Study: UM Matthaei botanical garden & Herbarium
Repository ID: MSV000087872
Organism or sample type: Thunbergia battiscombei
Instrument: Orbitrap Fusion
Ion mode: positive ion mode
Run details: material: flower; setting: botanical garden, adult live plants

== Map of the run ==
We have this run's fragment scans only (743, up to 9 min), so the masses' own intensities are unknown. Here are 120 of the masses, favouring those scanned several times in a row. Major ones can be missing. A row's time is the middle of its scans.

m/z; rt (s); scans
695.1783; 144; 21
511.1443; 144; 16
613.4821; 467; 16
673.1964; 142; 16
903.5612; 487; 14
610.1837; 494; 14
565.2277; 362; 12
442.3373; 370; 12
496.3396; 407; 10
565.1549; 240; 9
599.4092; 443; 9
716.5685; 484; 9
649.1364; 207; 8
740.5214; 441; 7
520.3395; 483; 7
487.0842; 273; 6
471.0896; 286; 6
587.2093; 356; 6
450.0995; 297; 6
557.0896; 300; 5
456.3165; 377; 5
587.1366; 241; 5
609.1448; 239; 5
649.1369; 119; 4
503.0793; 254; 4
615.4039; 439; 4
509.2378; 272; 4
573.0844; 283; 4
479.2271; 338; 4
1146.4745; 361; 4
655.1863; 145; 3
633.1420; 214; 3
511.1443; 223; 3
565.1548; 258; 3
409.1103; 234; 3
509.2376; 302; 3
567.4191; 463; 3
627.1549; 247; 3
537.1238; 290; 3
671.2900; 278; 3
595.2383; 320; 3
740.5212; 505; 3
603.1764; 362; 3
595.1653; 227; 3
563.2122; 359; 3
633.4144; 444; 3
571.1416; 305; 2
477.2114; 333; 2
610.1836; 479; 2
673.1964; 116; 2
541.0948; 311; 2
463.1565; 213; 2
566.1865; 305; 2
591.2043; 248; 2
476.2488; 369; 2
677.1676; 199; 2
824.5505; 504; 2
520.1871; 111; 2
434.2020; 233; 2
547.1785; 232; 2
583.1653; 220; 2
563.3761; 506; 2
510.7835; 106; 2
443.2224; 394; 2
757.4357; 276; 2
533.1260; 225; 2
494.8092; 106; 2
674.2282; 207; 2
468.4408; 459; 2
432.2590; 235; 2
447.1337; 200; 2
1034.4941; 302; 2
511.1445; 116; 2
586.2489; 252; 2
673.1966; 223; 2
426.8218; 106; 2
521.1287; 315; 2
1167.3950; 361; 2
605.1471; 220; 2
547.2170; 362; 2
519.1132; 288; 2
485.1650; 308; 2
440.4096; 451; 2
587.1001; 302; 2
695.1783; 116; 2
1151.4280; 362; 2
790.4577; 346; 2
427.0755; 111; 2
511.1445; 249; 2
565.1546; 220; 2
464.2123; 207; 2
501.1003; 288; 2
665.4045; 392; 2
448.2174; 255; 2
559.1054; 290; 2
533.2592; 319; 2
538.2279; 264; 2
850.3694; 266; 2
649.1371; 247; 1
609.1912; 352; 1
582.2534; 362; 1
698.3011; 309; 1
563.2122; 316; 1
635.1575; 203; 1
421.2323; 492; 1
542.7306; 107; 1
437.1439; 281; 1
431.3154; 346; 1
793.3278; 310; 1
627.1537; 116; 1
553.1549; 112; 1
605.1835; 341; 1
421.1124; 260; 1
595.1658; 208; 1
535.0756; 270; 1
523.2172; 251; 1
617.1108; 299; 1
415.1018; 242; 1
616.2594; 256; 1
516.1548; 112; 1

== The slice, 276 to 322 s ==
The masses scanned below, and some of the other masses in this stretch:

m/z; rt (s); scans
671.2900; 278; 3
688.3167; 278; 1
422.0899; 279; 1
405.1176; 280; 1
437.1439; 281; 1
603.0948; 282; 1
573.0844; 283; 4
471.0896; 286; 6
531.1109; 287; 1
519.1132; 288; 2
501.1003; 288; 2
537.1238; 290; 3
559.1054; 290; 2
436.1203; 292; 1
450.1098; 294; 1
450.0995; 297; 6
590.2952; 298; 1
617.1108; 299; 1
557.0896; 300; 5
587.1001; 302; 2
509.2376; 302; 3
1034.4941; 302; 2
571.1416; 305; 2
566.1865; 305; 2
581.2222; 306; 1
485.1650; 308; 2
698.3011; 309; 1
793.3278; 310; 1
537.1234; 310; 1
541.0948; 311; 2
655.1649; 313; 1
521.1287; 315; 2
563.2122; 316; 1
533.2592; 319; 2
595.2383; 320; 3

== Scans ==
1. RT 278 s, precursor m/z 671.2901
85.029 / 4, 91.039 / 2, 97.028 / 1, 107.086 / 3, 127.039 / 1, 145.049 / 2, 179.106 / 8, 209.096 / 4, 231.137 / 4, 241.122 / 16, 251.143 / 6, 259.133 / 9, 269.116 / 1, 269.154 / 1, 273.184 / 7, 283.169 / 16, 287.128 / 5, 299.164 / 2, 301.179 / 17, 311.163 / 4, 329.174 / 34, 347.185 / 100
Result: The ion is C32H47O15+. Likely class: Prenol lipids.
Annotated peaks: 347.185 C20H27O5+; 329.174 C20H25O4+; 301.179 C19H25O3+; 287.128 C17H19O4+; 283.169 C19H23O2+; 273.184 C18H25O2+; 259.133 C16H19O3+; 251.143 C18H19O+; 241.122 C16H17O2+; 231.137 C15H19O2+; 179.106 C11H15O2+

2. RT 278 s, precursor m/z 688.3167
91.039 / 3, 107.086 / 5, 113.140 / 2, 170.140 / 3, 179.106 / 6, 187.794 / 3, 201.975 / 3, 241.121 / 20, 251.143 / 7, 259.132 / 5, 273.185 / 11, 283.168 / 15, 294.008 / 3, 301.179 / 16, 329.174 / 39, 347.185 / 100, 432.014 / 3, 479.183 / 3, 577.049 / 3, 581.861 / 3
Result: Ion C32H50NO15+, likely [M+NH4]+ of C32H46O15; structure open. Likely class: Prenol lipids.
Annotated peaks: 347.185 C20H27O5+; 329.174 C20H25O4+; 301.179 C19H25O3+; 273.185 C18H25O2+; 259.132 C16H19O3+; 251.143 C18H19O+; 179.106 C11H15O2+; 107.086 C8H11+

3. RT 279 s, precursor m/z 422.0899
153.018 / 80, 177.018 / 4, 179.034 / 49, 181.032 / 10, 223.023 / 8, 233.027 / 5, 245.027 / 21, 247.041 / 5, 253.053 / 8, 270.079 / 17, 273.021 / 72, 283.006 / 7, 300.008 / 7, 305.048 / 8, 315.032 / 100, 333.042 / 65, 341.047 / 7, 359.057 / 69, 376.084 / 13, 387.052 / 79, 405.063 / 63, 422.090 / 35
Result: Formula only (level 4): ion C19H20NO8S+; adduct uncertain.
Annotated peaks: 422.090 C19H20NO8S+ (precursor); 405.063 C19H17O8S+ loss of NH3; 387.052 C19H15O7S+ loss of H2O + NH3; 376.084 C18H18NO6S+ loss of CH2O2; 359.057 C18H15O6S+ loss of CH5NO2; 341.047 C18H13O5S+; 333.042 C16H13O6S+ loss of C3H7NO2; 315.032 C16H11O5S+; 305.048 C15H13O5S+; 273.021 C14H9O4S+; 270.079 C12H16NO4S+; 253.053 C12H13O4S+; 245.027 C13H9O3S+; 233.027 C12H9O3S+; 223.023 C10H7O6+; 181.032 C9H9O2S+; 179.034 C9H7O4+; 177.018 C9H5O4+; 153.018 C7H5O4+

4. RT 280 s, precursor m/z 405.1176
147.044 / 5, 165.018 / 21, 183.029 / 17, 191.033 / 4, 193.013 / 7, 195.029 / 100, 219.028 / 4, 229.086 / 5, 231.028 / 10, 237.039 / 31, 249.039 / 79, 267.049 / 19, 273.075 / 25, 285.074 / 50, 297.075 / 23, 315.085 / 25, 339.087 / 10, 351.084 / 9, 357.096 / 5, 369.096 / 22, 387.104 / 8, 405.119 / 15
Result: Ion C20H21O9+, likely [M+H]+ of C20H20O9; structure open.
Possible structures for C20H20O9 [M+H]+ (probability): O=C1CC(c2ccc(O)cc2)Oc2cc(O)c(C3OCC(O)C(O)C3O)c(O)c21: 0.45; O=C1CC(c2ccc(O)cc2)Oc2c1c(O)cc(O)c2C1OCC(O)C(O)C1O (in silico): 0.08; something else: 0.47
Annotated peaks: 405.119 C20H21O9+ (precursor); 369.096 C20H17O7+ loss of 2 H2O; 357.096 C19H17O7+ loss of CH4O2; 339.087 C19H15O6+; 315.085 C17H15O6+ loss of C3H6O3; 297.075 C17H13O5+; 273.075 C15H13O5+; 267.049 C12H11O7+; 249.039 C12H9O6+; 237.039 C11H9O6+; 231.028 C12H7O5+; 229.086 C14H13O3+; 219.028 C11H7O5+; 195.029 C9H7O5+; 193.013 C9H5O5+; 191.033 C10H7O4+; 183.029 C8H7O5+; 165.018 C8H5O4+; 147.044 C9H7O2+

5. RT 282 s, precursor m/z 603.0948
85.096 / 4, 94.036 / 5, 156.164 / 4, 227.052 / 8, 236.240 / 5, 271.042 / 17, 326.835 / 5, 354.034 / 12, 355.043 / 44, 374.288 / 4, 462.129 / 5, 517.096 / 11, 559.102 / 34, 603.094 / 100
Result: Ion C25H24NaO16+, likely [M+Na]+ of C25H24O16; structure open. Likely class: Flavonoids.
Annotated peaks: 603.094 C25H24NaO16+ (precursor); 517.096 C22H22NaO13+ loss of C3H2O3; 355.043 C16H12NaO8+; 354.034 C16H11NaO8+•; 271.042 C9H12NaO8+; 227.052 C8H12NaO6+

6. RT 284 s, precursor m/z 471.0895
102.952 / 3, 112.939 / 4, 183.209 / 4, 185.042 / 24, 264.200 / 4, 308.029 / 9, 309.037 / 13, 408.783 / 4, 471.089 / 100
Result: [M+Na]+ of C21H20O11; a weak lead is Kaempferol-3-O-glucoside, O=c1c(OC2OC(CO)C(O)C(O)C2O)c(-c2ccc(O)cc2)oc2cc(O)cc(O)c12 or something close to it. Likely class: Flavonoids.
Annotated peaks: 471.089 C21H20NaO11+ (precursor); 309.037 C15H10NaO6+; 308.029 C15H9NaO6+•; 185.042 C6H10NaO5+

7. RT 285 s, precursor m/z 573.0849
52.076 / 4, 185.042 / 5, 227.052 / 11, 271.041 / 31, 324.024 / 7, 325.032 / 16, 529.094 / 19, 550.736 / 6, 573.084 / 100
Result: [M+Na]+ of C24H22O15; a weak lead is Quercetin 3-O-malonylglucoside, O=C(O)CC(=O)OCC1OC(Oc2c(-c3ccc(O)c(O)c3)oc3cc(O)cc(O)c3c2=O)C(O)C(O)C1O or something close to it. Likely class: Flavonoids.
Annotated peaks: 573.084 C24H22NaO15+ (precursor); 529.094 C23H22NaO13+ loss of CO2; 325.032 C15H10NaO7+; 324.024 C15H9NaO7+•; 271.041 C9H12NaO8+; 227.052 C8H12NaO6+; 185.042 C6H10NaO5+

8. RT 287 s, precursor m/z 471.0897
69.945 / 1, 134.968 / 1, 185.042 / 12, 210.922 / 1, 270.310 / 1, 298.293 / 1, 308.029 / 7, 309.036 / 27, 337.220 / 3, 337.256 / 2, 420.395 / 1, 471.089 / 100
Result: [M+Na]+ of C21H20O11; probably Kaempferol-3-O-glucoside, O=c1c(OC2OC(CO)C(O)C(O)C2O)c(-c2ccc(O)cc2)oc2cc(O)cc(O)c12 or a near isomer. Likely class: Flavonoids.
Annotated peaks: 471.089 C21H20NaO11+ (precursor); 309.036 C15H10NaO6+; 308.029 C15H9NaO6+•; 185.042 C6H10NaO5+; 134.968 C4NaO4+

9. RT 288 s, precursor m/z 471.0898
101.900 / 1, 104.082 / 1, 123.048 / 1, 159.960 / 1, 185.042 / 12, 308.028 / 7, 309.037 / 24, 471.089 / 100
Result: [M+Na]+ of C21H20O11; probably Kaempferol-3-O-glucoside, O=c1c(OC2OC(CO)C(O)C(O)C2O)c(-c2ccc(O)cc2)oc2cc(O)cc(O)c12 or a near isomer.
Annotated peaks: 471.089 C21H20NaO11+ (precursor); 309.037 C15H10NaO6+; 308.028 C15H9NaO6+•; 185.042 C6H10NaO5+

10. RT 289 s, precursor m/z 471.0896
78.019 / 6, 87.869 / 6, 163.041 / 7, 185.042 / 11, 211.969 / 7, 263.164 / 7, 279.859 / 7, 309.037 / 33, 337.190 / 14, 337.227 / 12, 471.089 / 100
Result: Ion C21H20NaO11+, likely [M+Na]+ of C21H20O11; structure open.

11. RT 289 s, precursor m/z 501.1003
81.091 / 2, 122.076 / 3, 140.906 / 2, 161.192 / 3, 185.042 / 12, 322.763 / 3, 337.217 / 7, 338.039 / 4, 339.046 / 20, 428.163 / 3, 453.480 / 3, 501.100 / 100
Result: Best ion formula, uncertain: C22H22NaO12+. This scan alone may not settle the call.

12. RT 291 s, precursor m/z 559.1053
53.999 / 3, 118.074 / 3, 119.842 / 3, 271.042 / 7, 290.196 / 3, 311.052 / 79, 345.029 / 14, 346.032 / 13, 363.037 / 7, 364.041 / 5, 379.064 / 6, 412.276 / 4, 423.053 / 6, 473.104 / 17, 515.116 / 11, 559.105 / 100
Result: [M+Na]+ of C24H24O14; a weak lead is O=C(O)CC(=O)OCC1OC(Oc2cc(O)c3c(c2)OC(c2ccc(O)c(O)c2)CC3=O)C(O)C(O)C1O or something close to it.
Possible structures for C24H24O14 [M+Na]+ (probability): O=C(O)CC(=O)OCC1OC(Oc2cc(O)c3c(c2)OC(c2ccc(O)c(O)c2)CC3=O)C(O)C(O)C1O: 0.30; O=C(O)CC(=O)OCC1OC(Oc2ccc3c(c2O)OC(c2ccc(O)c(O)c2)CC3=O)C(O)C(O)C1O (in silico): 0.04; O=C(O)CC(=O)OCC1OC(OC2=C(c3ccc(O)c(O)c3)OC3C=C(O)C=C(O)C3=C2)C(O)C(O)C1O: 0.04; O=C(O)CC(=O)OCC1OC(Oc2cc(O)cc3c2C(=O)CC(c2ccc(O)c(O)c2)O3)C(O)C(O)C1O (in silico): 0.03; something else: 0.59
Annotated peaks: 559.105 C24H24NaO14+ (precursor); 515.116 C23H24NaO12+ loss of CO2; 473.104 C21H22NaO11+ loss of C3H2O3; 423.053 C16H16NaO12+; 379.064 C15H16NaO10+; 346.032 C16H10O9+•; 345.029 C9H13O14+; 311.052 C15H12NaO6+; 271.042 C9H12NaO8+

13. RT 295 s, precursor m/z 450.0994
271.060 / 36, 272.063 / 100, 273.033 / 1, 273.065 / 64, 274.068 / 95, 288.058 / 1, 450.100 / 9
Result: Precursor loses C6H8O6 to 274.068. No formula scored well. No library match.

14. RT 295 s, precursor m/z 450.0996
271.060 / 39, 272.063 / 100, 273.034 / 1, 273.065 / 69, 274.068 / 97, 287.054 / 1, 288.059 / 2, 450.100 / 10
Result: Precursor loses C6H8O6 to 274.068. No formula scored well. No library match.

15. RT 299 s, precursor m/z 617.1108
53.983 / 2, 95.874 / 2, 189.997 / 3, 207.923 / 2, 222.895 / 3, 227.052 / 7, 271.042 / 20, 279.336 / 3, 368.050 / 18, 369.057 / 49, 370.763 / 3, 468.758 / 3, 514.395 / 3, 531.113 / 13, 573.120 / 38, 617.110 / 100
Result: Ion C26H26NaO16+, likely [M+Na]+ of C26H26O16; structure open.
Possible structures for C26H26O16 [M+Na]+ (probability): COc1cc(-c2oc3cc(O)cc(O)c3c(=O)c2OC2OC(COC(=O)CC(=O)O)C(O)C(O)C2O)cc(OC)c1O (in silico): 0.14; something else: 0.86
Annotated peaks: 617.110 C26H26NaO16+ (precursor); 573.120 C25H26NaO14+ loss of CO2; 531.113 C25H23O13+ loss of CH3NaO3; 369.057 C17H14NaO8+; 368.050 C17H13NaO8+•; 271.042 C9H12NaO8+; 227.052 C8H12NaO6+

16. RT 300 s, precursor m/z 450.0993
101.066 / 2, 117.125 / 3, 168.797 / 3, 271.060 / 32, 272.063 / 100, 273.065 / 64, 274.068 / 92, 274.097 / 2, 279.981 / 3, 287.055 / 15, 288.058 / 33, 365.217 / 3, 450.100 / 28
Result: Precursor loses C6H8O6 to 274.068. No formula scored well. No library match.

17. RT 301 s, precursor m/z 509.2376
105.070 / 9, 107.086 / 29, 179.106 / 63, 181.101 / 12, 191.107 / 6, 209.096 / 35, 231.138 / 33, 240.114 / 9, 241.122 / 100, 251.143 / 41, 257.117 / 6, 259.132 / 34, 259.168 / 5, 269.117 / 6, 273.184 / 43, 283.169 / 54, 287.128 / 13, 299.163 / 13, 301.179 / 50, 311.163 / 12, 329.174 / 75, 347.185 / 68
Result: The ion is C26H37O10+.
Annotated peaks: 347.185 C20H27O5+; 329.174 C20H25O4+; 311.163 C20H23O3+; 301.179 C19H25O3+; 299.163 C19H23O3+; 287.128 C17H19O4+; 283.169 C19H23O2+; 273.184 C18H25O2+; 269.117 C17H17O3+; 259.168 C17H23O2+; 259.132 C16H19O3+; 257.117 C16H17O3+; 251.143 C18H19O+; 241.122 C16H17O2+; 231.138 C15H19O2+; 209.096 C15H13O+; 191.107 C12H15O2+; 181.101 C14H13+; 179.106 C11H15O2+; 107.086 C8H11+; 105.070 C8H9+

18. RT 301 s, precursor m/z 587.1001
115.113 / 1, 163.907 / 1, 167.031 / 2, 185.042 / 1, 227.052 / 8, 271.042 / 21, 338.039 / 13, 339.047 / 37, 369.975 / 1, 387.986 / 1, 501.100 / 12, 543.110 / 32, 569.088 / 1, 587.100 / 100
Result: Level 3: related to the [M+Na]+ ion of Quercetin 3-O-malonylglucoside, O=C(O)CC(=O)OCC1OC(Oc2c(-c3ccc(O)c(O)c3)oc3cc(O)cc(O)c3c2=O)C(O)C(O)C1O, with +CH2 (+14.0157 Da). Likely C25H24O15, observed as [M+Na]+. Treat the relationship as a lead only.
Annotated peaks: 587.100 C25H24NaO15+ (precursor); 569.088 C25H22NaO14+ loss of H2O; 543.110 C24H24NaO13+ loss of CO2; 501.100 C22H22NaO12+ loss of C3H2O3; 339.047 C16H12NaO7+; 338.039 C16H11NaO7+•; 271.042 C9H12NaO8+; 227.052 C8H12NaO6+; 185.042 C6H10NaO5+; 167.031 C6H8NaO4+

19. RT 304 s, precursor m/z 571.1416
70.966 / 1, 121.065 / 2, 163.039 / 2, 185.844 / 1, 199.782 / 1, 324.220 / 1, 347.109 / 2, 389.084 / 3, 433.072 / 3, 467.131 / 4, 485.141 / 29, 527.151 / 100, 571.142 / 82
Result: Ion C26H28NaO13+, likely [M+Na]+ of C26H28O13; structure open.
Annotated peaks: 571.142 C26H28NaO13+ (precursor); 527.151 C25H28NaO11+ loss of CO2; 485.141 C23H26NaO10+ loss of C3H2O3; 467.131 C23H24NaO9+

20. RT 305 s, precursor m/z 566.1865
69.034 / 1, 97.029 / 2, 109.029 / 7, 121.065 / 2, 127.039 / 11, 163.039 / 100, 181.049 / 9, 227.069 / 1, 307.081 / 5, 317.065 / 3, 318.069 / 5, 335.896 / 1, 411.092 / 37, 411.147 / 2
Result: Appears at about the same time as scan 19, and the two masses fit one molecule, C26H28O13, as [M+Na]+ there and [M+NH4]+ here. The ion is then C26H32NO13+.
Annotated peaks: 411.092 C18H19O11+; 307.081 C15H15O7+; 181.049 C9H9O4+; 163.039 C9H7O3+; 127.039 C6H7O3+; 109.029 C6H5O2+

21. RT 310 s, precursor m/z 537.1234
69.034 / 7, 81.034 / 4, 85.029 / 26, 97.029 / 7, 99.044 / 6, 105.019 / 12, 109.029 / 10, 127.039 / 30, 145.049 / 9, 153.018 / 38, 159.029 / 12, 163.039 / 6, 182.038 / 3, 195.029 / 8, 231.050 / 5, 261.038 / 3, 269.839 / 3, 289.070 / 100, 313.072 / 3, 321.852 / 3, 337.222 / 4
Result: [M+H]+ of C24H24O14; a weak lead is O=C(O)CC(=O)OCC1OC(Oc2cc(O)c3c(c2)OC(c2ccc(O)c(O)c2)CC3=O)C(O)C(O)C1O or something close to it.
Possible structures for C24H24O14 [M+H]+ (probability): O=C(O)CC(=O)OCC1OC(Oc2cc(O)c3c(c2)OC(c2ccc(O)c(O)c2)CC3=O)C(O)C(O)C1O: 0.38; O=C(O)CC(=O)OCC1OC(Oc2cc(O)cc3c2C(=O)CC(c2ccc(O)c(O)c2)O3)C(O)C(O)C1O (in silico): 0.06; something else: 0.56
Annotated peaks: 289.070 C15H13O6+; 231.050 C9H11O7+; 195.029 C9H7O5+; 163.039 C9H7O3+; 159.029 C6H7O5+; 153.018 C7H5O4+; 145.049 C6H9O4+; 127.039 C6H7O3+; 109.029 C6H5O2+; 105.019 C3H5O4+; 99.044 C5H7O2+; 97.029 C5H5O2+; 85.029 C4H5O2+; 69.034 C4H5O+

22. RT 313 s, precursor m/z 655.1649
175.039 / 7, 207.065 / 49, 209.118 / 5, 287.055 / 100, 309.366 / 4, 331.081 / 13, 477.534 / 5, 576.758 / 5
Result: Ion C32H31O15+, likely [M+H]+ of C32H30O15; structure open. Likely class: Flavonoids.
Possible structures for C32H30O15 [M+H]+ (probability): COc1cc(C=CC(=O)OCC2OC(Oc3cc(O)c4c(=O)cc(-c5ccc(O)c(O)c5)oc4c3)C(O)C(O)C2O)cc(OC)c1O (in silico): 0.14; COc1cc(C=CC(=O)OC2C(CO)OC(Oc3cc4c(O)cc(=O)cc-4oc3-c3ccc(O)c(O)c3)C(O)C2O)cc(OC)c1O: 0.05; COc1cc(C=CC(=O)OCC2OC(Oc3cc4c(=O)cc(O)cc-4oc3-c3ccc(O)c(O)c3)C(O)C(O)C2O)cc(OC)c1O (in silico): 0.05; COc1cc(C=CC(=O)OCC2OC(Oc3cc4oc(-c5ccc(O)cc5)cc(=O)c4c(O)c3O)C(O)C(O)C2O)cc(OC)c1O (in silico): 0.03; something else: 0.73
Annotated peaks: 331.081 C17H15O7+; 287.055 C15H11O6+; 209.118 C12H17O3+; 207.065 C11H11O4+; 175.039 C10H7O3+

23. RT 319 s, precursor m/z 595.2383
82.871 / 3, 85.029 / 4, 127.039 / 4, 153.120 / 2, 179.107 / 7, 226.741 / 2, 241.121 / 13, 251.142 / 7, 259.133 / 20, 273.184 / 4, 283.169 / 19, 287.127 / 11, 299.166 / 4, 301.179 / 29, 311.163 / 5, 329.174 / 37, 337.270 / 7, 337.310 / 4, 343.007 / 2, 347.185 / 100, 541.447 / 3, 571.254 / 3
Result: Ion C29H39O13+, likely [M+H]+ of C29H38O13; structure open. Likely class: Prenol lipids.
Annotated peaks: 347.185 C20H27O5+; 329.174 C20H25O4+; 311.163 C20H23O3+; 301.179 C19H25O3+; 287.127 C17H19O4+; 283.169 C19H23O2+; 259.133 C16H19O3+; 241.121 C16H17O2+; 179.107 C11H15O2+; 127.039 C6H7O3+

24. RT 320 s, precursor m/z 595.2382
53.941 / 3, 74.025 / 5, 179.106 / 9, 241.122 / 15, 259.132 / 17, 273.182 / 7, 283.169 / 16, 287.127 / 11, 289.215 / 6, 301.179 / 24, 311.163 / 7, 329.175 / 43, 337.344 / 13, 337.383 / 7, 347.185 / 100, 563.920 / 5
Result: Ion C29H39O13+, likely [M+H]+ of C29H38O13; structure open. Likely class: Prenol lipids.
Annotated peaks: 347.185 C20H27O5+; 329.175 C20H25O4+; 301.179 C19H25O3+; 289.215 C19H29O2+; 287.127 C17H19O4+; 283.169 C19H23O2+; 259.132 C16H19O3+; 241.122 C16H17O2+; 179.106 C11H15O2+

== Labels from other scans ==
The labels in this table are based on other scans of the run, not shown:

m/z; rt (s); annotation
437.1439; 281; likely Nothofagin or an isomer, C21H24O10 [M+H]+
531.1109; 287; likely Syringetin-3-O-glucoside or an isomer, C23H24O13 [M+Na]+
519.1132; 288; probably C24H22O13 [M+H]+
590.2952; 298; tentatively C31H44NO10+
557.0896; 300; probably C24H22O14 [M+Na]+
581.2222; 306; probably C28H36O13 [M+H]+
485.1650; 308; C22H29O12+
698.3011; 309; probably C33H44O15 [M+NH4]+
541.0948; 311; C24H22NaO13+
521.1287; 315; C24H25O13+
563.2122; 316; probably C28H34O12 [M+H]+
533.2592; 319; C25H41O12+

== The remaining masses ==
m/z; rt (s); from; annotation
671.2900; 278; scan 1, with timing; probably [M+H]+ of the molecule that gives 688.3167 (C32H46O15)
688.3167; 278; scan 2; probably C32H46O15 [M+NH4]+
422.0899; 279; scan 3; C19H20NO8S+
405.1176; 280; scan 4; probably C20H20O9 [M+H]+
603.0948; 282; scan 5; probably C25H24O16 [M+Na]+
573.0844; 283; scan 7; tentatively Quercetin 3-O-malonylglucoside or an isomer, C24H22O15 [M+Na]+
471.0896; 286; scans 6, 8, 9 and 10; likely Kaempferol-3-O-glucoside or an isomer, C21H20O11 [M+Na]+
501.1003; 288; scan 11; tentatively C22H22NaO12+
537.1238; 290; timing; probably [M+H]+ of the molecule that gives 559.1054 (C24H24O14)
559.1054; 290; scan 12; tentatively O=C(O)CC(=O)OCC1OC(Oc2cc(O)c3c(c2)OC(c2ccc(O)c(O)c2)CC3=O)C(O)C(O)C1O or an isomer, C24H24O14 [M+Na]+
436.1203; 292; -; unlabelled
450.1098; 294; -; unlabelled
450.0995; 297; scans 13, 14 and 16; unlabelled
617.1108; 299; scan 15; probably C26H26O16 [M+Na]+
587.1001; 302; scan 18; probably C25H24O15 [M+Na]+
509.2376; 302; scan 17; C26H37O10+
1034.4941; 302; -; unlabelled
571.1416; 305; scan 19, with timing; probably [M+Na]+ of the molecule that gives 566.1865 (C26H28O13)
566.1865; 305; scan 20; probably C26H28O13 [M+NH4]+
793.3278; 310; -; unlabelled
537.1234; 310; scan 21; tentatively O=C(O)CC(=O)OCC1OC(Oc2cc(O)c3c(c2)OC(c2ccc(O)c(O)c2)CC3=O)C(O)C(O)C1O or an isomer, C24H24O14 [M+H]+
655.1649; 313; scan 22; probably C32H30O15 [M+H]+
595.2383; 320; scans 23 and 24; probably C29H38O13 [M+H]+

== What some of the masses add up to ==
- At 278 s, 2 masses probably come from one molecule, C32H46O15: 688.3167 [M+NH4]+ and 671.2900 [M+H]+.
- At 290 s, 2 masses probably come from one molecule, tentatively O=C(O)CC(=O)OCC1OC(Oc2cc(O)c3c(c2)OC(c2ccc(O)c(O)c2)CC3=O)C(O)C(O)C1O or an isomer (C24H24O14): 559.1054 [M+Na]+ and 537.1238 [M+H]+.
- At 305 s, 2 masses probably come from one molecule, C26H28O13: 566.1865 [M+NH4]+ and 571.1416 [M+Na]+.